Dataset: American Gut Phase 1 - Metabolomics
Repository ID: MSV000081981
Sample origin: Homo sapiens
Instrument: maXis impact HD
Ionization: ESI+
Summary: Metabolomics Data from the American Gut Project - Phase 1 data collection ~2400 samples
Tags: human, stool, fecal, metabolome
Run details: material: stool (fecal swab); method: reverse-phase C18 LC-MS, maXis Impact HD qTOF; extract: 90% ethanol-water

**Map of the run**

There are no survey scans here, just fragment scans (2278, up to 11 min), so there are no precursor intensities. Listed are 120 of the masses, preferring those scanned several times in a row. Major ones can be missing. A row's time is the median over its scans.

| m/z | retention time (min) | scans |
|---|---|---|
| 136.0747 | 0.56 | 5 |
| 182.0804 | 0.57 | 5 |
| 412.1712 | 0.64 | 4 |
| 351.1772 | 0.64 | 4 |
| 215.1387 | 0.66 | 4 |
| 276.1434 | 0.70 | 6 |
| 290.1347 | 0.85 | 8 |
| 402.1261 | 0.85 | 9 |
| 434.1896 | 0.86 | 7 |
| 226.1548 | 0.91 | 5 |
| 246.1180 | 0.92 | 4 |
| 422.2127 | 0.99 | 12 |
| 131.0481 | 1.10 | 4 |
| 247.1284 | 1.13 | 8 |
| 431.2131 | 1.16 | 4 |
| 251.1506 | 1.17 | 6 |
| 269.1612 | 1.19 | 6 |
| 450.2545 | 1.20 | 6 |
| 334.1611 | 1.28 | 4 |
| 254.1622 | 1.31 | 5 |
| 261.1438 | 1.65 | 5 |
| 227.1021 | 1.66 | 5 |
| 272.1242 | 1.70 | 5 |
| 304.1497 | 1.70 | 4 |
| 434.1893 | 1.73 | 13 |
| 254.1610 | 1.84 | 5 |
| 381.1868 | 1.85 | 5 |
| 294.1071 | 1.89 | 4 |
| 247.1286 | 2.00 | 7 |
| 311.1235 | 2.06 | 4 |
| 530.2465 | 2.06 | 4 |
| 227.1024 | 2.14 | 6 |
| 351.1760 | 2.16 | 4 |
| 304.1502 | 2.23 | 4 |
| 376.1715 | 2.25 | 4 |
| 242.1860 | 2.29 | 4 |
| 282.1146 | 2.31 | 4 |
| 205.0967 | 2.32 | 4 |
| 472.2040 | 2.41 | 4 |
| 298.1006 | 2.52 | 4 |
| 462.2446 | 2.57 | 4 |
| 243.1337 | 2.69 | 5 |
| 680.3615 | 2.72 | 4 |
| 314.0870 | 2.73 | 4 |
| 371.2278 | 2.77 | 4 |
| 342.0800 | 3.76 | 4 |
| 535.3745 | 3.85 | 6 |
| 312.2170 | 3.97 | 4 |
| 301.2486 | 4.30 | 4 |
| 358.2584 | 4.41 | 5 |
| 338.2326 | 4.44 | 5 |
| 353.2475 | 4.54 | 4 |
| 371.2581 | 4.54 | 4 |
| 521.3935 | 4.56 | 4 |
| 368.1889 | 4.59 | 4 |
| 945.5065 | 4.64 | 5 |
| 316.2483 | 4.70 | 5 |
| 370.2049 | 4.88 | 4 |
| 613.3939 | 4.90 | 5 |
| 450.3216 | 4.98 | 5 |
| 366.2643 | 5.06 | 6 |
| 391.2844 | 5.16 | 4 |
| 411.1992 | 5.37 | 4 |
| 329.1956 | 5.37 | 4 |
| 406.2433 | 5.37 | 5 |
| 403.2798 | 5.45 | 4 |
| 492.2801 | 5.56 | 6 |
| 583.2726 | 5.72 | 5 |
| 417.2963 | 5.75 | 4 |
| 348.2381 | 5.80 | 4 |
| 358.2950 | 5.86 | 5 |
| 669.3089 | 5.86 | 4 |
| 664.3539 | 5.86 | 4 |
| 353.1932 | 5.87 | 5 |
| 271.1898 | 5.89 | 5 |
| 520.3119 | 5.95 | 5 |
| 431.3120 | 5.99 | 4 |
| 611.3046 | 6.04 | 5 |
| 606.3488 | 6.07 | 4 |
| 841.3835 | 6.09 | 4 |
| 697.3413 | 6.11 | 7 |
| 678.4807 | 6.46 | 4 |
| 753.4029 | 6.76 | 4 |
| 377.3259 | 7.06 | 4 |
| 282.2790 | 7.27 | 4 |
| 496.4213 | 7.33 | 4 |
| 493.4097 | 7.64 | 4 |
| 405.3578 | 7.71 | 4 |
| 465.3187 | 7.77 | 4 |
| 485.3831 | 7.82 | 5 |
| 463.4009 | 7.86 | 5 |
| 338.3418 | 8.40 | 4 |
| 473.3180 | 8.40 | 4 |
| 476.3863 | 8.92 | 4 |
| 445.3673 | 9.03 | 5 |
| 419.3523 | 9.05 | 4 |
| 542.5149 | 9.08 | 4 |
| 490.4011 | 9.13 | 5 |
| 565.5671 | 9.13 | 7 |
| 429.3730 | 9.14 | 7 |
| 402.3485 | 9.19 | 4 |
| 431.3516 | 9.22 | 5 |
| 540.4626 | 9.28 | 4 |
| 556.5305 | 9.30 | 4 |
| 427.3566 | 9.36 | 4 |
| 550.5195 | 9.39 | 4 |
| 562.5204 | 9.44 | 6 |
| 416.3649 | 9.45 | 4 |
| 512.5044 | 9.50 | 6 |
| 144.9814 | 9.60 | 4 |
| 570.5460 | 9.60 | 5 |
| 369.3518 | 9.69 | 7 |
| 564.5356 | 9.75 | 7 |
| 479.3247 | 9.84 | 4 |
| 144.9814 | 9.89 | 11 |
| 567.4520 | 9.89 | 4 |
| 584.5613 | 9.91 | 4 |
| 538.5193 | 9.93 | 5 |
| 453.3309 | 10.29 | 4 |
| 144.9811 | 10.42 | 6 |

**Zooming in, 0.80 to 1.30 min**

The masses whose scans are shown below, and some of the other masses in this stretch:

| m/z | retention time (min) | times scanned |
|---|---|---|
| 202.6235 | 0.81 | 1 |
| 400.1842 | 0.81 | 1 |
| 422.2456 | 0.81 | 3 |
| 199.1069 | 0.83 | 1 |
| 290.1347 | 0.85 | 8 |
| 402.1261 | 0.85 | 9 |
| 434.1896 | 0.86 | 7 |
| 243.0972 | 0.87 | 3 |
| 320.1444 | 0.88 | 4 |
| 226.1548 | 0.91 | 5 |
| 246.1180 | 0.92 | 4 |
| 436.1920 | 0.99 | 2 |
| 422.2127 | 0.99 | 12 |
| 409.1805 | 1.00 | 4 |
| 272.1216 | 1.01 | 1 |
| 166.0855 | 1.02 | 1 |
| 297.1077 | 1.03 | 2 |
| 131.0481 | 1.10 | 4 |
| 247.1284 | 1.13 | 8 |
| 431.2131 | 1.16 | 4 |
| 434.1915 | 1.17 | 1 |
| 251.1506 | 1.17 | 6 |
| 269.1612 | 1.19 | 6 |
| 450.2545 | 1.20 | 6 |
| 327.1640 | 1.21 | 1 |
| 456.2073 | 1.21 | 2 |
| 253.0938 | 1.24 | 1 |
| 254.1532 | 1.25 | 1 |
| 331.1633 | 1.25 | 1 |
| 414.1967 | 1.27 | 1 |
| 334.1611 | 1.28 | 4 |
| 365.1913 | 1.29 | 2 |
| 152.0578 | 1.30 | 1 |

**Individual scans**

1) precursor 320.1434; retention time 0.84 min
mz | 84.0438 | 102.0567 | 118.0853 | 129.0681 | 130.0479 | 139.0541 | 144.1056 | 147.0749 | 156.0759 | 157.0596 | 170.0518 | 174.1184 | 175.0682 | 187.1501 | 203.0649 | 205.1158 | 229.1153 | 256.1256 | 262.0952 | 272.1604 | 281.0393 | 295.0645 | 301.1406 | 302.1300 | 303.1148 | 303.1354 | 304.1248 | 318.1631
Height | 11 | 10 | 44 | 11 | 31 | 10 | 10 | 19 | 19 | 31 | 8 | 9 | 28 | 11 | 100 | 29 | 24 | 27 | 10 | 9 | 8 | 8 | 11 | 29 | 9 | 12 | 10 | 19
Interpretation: C12H22N3O7+; most likely C12H21N3O7 as [M+H]+. No structure assigned. A better scan would help confirm this.
Chance of each structure for C12H21N3O7 [M+H]+:
  Ser-Asp-Val, CC(C)C(NC(=O)C(CC(=O)O)NC(=O)C(N)CO)C(=O)O, p=15%
  Asp-Ser-Val, CC(C)C(NC(=O)C(CO)NC(=O)C(N)CC(=O)O)C(=O)O, p=6%
  not listed, p=79%
Assigned peaks:
  84.0438 = C4H6NO+
  118.0853 = C5H12NO2+
  139.0541 = C11H7+
  147.0749 = C5H11N2O3+
  156.0759 = C6H10N3O2+
  157.0596 = C6H9N2O3+
  203.0649 = C7H11N2O5+

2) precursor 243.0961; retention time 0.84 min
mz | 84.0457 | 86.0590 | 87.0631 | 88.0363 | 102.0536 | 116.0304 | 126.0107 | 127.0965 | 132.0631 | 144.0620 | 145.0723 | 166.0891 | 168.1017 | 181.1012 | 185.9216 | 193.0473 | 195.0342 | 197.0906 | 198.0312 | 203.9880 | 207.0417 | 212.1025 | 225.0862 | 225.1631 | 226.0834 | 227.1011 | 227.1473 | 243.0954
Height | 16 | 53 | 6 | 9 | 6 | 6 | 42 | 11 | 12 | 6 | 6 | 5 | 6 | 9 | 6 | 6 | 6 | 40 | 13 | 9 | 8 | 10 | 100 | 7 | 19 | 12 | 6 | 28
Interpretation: C10H15N2O5+; most likely C10H14N2O5 as [M+H]+. No structure assigned. A better scan would help confirm this.
Chance of each structure for C10H14N2O5 [M+H]+:
  O=C(O)CCC1NC(=O)C2CC(O)CN2C1=O (in silico), p=17%
  not listed, p=83%
Assigned peaks:
  86.0590 = C4H8NO+
  102.0536 = C4H8NO2+
  168.1017 = C9H14NO2+ (CHNO3 lost)
  197.0906 = C9H13N2O3+ (CH2O2 lost)
  225.0862 = C10H13N2O4+ (H2O lost)
  243.0954 = C10H15N2O5+ precursor

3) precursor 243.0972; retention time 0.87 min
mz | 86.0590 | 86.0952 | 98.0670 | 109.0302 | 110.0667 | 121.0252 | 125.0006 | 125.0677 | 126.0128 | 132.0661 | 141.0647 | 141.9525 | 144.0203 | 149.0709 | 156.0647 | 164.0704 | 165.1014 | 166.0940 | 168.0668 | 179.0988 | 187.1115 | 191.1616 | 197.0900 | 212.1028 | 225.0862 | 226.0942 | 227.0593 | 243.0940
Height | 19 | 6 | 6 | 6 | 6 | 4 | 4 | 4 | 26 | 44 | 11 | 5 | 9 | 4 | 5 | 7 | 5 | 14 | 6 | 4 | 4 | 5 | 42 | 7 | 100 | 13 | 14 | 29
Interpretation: C10H15N2O5+; most likely C10H14N2O5 as [M+H]+. No structure assigned. A better scan would help confirm this.
Assigned peaks:
  86.0590 = C4H8NO+
  86.0952 = C5H12N+
  141.0647 = C6H9N2O2+
  149.0709 = C8H9N2O+ (C2H6O4 lost)
  156.0647 = C7H10NO3+ (C3H5NO2 lost)
  164.0704 = C9H10NO2+ (CH5NO3 lost)
  165.1014 = C9H13N2O+ (CH2O4 lost)
  197.0900 = C9H13N2O3+ (CH2O2 lost)
  225.0862 = C10H13N2O4+ (H2O lost)
  226.0942 = C10H14N2O4+•
  243.0940 = C10H15N2O5+ precursor

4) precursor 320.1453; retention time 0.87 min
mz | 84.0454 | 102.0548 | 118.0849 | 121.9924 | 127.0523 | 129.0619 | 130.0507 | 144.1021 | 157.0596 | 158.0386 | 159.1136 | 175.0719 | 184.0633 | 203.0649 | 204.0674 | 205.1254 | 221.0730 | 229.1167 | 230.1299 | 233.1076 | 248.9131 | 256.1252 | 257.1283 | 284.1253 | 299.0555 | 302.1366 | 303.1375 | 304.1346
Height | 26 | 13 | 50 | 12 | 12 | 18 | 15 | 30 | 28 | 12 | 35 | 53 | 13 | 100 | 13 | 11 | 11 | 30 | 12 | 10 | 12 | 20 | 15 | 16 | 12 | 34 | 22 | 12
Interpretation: C12H22N3O7+; most likely C12H21N3O7 as [M+H]+. No structure assigned.

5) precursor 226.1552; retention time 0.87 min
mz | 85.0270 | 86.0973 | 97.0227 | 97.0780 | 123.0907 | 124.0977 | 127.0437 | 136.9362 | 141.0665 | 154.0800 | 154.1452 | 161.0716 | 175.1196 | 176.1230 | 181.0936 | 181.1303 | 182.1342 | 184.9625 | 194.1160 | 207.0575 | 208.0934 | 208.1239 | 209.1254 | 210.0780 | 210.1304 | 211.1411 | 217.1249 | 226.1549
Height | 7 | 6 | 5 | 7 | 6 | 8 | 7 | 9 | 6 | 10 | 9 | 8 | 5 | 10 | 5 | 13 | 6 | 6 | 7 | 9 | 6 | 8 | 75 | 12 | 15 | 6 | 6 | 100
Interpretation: The ion is C11H20N3O2+. A better scan would help confirm this.

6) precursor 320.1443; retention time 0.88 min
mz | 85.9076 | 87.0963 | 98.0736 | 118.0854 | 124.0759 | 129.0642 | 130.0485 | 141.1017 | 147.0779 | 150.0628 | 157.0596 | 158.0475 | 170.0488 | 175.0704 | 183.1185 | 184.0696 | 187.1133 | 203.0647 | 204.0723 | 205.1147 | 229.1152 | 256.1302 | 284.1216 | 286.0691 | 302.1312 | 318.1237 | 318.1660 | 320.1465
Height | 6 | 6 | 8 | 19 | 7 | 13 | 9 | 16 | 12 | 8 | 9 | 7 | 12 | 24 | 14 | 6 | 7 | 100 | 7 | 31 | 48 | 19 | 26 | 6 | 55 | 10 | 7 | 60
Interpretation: Losses from the precursor: 2 H2O to 284.1216. By mass alone: 157.0596 C6H9N2O3+, 141.1017 C7H13N2O+, 130.0485 C5H8NO3+, 124.0759 C7H10NO+, 118.0854 C5H12NO2+.

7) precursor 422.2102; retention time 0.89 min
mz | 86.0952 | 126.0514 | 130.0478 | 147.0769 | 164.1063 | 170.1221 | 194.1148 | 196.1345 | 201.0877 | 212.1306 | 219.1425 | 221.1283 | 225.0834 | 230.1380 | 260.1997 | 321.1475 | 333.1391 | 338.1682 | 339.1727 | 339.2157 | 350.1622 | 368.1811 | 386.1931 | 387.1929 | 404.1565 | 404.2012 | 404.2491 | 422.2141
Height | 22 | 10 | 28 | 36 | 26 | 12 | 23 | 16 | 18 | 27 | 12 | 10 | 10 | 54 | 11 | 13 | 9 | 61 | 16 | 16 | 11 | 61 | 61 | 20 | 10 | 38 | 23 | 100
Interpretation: By mass alone: 164.1063 C10H14NO+, 86.0952 C5H12N+. Commonly read as 86.0952 (leucine or isoleucine immonium), though other structures fit.

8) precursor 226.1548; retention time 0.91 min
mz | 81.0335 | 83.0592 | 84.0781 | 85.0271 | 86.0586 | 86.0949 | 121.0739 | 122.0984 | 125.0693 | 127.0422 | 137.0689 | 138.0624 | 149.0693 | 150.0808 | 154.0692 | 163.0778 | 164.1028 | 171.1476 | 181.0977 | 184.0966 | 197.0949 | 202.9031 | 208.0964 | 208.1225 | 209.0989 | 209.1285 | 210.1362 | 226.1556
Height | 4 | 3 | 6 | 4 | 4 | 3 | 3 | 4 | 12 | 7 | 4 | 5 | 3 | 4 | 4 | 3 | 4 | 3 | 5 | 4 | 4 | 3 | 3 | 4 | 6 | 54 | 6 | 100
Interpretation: Ranked ion formulas (unconfirmed): C11H20N3O2+ 0.50. If right, neutral C11H19N3O2, [M+H]+. If C11H20N3O2+: fragment formulas: 209.1285 C11H17N2O2+, 171.1476 C9H19N2O+, 149.0693 C8H9N2O+, 85.0271 C4H5O2+, 83.0592 C4H7N2+, 81.0335 C5H5O+. Losses from the precursor: NH3 to 209.1285.

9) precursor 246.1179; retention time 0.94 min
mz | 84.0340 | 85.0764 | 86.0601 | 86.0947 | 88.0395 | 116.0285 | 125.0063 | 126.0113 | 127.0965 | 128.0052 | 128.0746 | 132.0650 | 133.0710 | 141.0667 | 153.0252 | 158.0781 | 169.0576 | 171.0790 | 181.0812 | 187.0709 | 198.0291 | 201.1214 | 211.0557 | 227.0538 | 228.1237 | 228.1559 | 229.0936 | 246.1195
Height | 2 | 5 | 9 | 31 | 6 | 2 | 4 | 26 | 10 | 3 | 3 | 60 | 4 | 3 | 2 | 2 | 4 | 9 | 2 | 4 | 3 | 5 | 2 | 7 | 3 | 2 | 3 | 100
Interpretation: By mass alone: 127.0965 C5H11N4+, 88.0395 C3H6NO2+.

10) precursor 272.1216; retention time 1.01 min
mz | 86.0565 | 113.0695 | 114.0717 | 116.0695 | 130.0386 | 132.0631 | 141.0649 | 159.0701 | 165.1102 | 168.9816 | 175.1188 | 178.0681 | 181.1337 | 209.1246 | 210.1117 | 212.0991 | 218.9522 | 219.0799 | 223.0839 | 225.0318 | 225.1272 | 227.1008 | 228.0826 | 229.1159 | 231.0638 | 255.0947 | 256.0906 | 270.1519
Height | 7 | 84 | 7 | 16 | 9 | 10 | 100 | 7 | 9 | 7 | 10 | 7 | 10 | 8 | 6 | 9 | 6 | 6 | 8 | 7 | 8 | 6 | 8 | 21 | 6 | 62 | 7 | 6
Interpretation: Best ion formula, uncertain: C11H18N3O5+.
Assigned peaks:
  113.0695 = C5H9N2O+
  116.0695 = C5H10NO2+
  130.0386 = C7H4N3+
  141.0649 = C6H9N2O2+
  227.1008 = C10H15N2O4+ (CH3NO lost)
  229.1159 = C10H17N2O4+ (HNCO lost)
  256.0906 = C10H14N3O5+ (CH4 lost)

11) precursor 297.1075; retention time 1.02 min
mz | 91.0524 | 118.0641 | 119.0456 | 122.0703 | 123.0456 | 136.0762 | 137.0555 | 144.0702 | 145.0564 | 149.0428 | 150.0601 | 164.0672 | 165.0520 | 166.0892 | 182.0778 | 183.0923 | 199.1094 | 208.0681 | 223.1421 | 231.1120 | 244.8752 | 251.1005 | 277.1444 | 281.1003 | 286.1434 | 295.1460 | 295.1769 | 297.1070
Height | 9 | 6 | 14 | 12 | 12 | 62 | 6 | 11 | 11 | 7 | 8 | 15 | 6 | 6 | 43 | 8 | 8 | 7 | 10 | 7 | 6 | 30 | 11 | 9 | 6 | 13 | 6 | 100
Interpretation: C13H17N2O6+; most likely C13H16N2O6 as [M+H]+. No structure assigned.

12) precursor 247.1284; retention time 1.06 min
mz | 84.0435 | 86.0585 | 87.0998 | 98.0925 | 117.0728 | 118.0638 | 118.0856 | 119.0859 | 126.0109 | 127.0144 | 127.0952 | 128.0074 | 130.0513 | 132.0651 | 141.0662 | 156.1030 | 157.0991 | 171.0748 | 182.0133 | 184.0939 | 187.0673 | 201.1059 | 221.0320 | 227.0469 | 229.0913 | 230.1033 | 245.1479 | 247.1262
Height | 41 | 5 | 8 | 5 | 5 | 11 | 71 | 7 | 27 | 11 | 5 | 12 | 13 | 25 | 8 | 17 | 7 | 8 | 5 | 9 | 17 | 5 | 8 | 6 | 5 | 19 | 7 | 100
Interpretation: C10H19N2O5+; most likely C10H18N2O5 as [M+H]+. No structure assigned. Likely class: Carboxylic acids and derivatives.
Assigned peaks:
  84.0435 = C4H6NO+
  118.0638 = C8H8N+
  118.0856 = C5H12NO2+
  119.0859 = C9H11+
  130.0513 = C8H6N2+•
  132.0651 = C5H10NO3+
  171.0748 = C7H11N2O3+ (C3H8O2 lost)
  247.1262 = C10H19N2O5+ precursor

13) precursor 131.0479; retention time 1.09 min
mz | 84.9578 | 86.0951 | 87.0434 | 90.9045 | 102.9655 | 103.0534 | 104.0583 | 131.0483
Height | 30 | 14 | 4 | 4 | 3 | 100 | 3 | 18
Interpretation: Losses from the precursor: CO to 103.0534. By mass alone: 103.0534 C8H7+.

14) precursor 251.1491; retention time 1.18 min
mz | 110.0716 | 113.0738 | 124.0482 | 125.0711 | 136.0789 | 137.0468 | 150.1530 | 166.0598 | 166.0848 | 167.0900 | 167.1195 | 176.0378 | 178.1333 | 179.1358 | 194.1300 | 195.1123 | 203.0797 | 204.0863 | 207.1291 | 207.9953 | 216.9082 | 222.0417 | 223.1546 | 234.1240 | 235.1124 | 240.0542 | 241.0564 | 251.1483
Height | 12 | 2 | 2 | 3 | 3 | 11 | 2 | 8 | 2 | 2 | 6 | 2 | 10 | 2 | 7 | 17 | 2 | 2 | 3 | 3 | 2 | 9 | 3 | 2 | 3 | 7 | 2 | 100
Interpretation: C12H19N4O2+; most likely C12H18N4O2 as [M+H]+. No structure assigned. Likely class: Carboxylic acids and derivatives. A better scan would help confirm this.
Chance of each structure for C12H18N4O2 [M+H]+:
  Cyclo(histidyl-leucyl), CC(C)CC1NC(=O)C(Cc2cnc[nH]2)NC1=O, p=30%
  not listed, p=70%
Assigned peaks:
  110.0716 = C5H8N3+
  125.0711 = C6H9N2O+
  137.0468 = C7H7NO2+•
  166.0598 = C7H8N3O2+ (C5H11N lost)
  166.0848 = C9H12NO2+ (C3H7N3 lost)
  178.1333 = C10H16N3+ (C2H3NO2 lost)
  195.1123 = C10H15N2O2+ (C2H4N2 lost)
  223.1546 = C11H19N4O+ (CO lost)
  251.1483 = C12H19N4O2+ precursor

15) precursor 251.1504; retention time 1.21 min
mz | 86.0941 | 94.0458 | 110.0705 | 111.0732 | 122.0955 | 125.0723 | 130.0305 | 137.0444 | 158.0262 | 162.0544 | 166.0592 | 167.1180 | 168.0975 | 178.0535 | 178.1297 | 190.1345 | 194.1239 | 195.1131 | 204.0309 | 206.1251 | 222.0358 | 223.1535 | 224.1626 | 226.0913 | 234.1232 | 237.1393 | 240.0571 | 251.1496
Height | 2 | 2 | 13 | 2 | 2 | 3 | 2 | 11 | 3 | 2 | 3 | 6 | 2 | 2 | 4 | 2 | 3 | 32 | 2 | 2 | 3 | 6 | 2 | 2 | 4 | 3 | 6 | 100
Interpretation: The ion is C12H19N4O2+. A better scan would help confirm this.

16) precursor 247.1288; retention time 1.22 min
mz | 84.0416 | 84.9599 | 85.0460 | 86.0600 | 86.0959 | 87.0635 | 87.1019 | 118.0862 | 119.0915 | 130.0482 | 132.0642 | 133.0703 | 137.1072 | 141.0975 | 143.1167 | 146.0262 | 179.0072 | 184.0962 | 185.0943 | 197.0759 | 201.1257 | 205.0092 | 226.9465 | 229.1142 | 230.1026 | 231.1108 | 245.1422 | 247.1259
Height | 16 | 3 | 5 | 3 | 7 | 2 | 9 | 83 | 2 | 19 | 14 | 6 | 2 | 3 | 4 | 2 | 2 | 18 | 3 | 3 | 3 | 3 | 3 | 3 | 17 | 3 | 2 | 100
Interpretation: C10H19N2O5+; most likely C10H18N2O5 as [M+H]+. No structure assigned. A better scan would help confirm this.
Chance of each structure for C10H18N2O5 [M+H]+:
  gamma-glutamylvaline, CC(C)C(NC(=O)CCC(N)C(=O)O)C(=O)O, p=19%
  2-amino-5-[[(1S)-1-carboxybutyl]amino]-5-oxopentanoic acid, CCCC(NC(=O)CCC(N)C(=O)O)C(=O)O, p=18%
  not listed, p=63%
Assigned peaks:
  86.0959 = C5H12N+
  118.0862 = C5H12NO2+
  132.0642 = C5H10NO3+
  143.1167 = C7H15N2O+
  184.0962 = C9H14NO3+ (CH5NO2 lost)
  247.1259 = C10H19N2O5+ precursor

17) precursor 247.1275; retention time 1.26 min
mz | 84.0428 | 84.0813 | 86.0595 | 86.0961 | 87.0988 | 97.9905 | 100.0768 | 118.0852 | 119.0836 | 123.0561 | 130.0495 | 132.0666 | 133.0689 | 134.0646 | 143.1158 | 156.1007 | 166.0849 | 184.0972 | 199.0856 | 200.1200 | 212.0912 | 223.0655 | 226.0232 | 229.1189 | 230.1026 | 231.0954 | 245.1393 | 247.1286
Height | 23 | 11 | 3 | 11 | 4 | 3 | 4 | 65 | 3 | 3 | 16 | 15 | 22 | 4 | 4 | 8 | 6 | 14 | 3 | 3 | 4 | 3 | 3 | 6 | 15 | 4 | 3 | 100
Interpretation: Best ion formula, uncertain: C10H19N2O5+. Likely class: Carboxylic acids and derivatives.
Chance of each structure for C10H18N2O5 [M+H]+:
  2-amino-5-[[(1S)-1-carboxybutyl]amino]-5-oxopentanoic acid, CCCC(NC(=O)CCC(N)C(=O)O)C(=O)O, p=31%
  gamma-glutamylvaline, CC(C)C(NC(=O)CCC(N)C(=O)O)C(=O)O, p=19%
  not listed, p=50%
Assigned peaks:
  84.0813 = C5H10N+
  86.0595 = C4H8NO+
  86.0961 = C5H12N+
  118.0852 = C5H12NO2+
  130.0495 = C5H8NO3+
  132.0666 = C8H8N2+•
  156.1007 = C8H14NO2+ (C2H5NO3 lost)
  166.0849 = C9H12NO2+
  212.0912 = C10H14NO4+ (H2O + NH3 lost)
  231.0954 = C9H15N2O5+ (CH4 lost)
  247.1286 = C10H19N2O5+ precursor

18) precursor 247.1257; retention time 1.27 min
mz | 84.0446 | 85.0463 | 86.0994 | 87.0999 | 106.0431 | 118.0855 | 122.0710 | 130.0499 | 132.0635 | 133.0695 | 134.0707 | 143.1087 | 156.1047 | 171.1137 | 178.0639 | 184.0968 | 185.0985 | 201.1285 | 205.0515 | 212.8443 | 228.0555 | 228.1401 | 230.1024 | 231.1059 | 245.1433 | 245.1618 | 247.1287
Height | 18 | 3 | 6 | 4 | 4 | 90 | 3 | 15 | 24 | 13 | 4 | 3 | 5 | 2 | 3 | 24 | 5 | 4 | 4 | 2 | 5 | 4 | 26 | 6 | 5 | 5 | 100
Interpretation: By mass alone: 118.0855 C5H12NO2+.

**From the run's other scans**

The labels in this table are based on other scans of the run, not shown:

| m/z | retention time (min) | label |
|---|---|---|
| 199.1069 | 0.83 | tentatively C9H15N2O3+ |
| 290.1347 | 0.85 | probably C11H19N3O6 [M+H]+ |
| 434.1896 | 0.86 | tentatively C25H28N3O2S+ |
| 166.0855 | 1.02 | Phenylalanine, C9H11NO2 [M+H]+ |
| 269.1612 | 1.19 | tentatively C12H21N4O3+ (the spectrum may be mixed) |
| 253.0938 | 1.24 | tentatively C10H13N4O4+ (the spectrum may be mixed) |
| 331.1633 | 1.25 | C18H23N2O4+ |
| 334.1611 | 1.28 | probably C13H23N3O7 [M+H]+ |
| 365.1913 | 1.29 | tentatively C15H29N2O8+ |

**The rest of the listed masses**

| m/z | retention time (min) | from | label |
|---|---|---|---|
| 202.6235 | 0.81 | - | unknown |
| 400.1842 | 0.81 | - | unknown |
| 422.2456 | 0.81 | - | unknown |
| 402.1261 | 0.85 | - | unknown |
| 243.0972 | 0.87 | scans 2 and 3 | probably C10H14N2O5 [M+H]+ |
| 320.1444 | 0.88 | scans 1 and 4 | probably C12H21N3O7 [M+H]+ |
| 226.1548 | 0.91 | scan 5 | probably C11H20N3O2+ |
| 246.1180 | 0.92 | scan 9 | unknown |
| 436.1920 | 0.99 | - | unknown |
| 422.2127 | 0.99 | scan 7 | unknown |
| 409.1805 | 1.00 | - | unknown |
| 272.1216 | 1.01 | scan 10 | tentatively C11H18N3O5+ |
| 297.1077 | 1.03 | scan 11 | probably C13H16N2O6 [M+H]+ |
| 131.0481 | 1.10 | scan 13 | unknown |
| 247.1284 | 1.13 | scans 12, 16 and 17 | probably C10H18N2O5 [M+H]+ |
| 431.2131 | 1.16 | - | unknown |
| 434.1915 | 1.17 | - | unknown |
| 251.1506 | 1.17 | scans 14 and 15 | probably C12H18N4O2 [M+H]+ |
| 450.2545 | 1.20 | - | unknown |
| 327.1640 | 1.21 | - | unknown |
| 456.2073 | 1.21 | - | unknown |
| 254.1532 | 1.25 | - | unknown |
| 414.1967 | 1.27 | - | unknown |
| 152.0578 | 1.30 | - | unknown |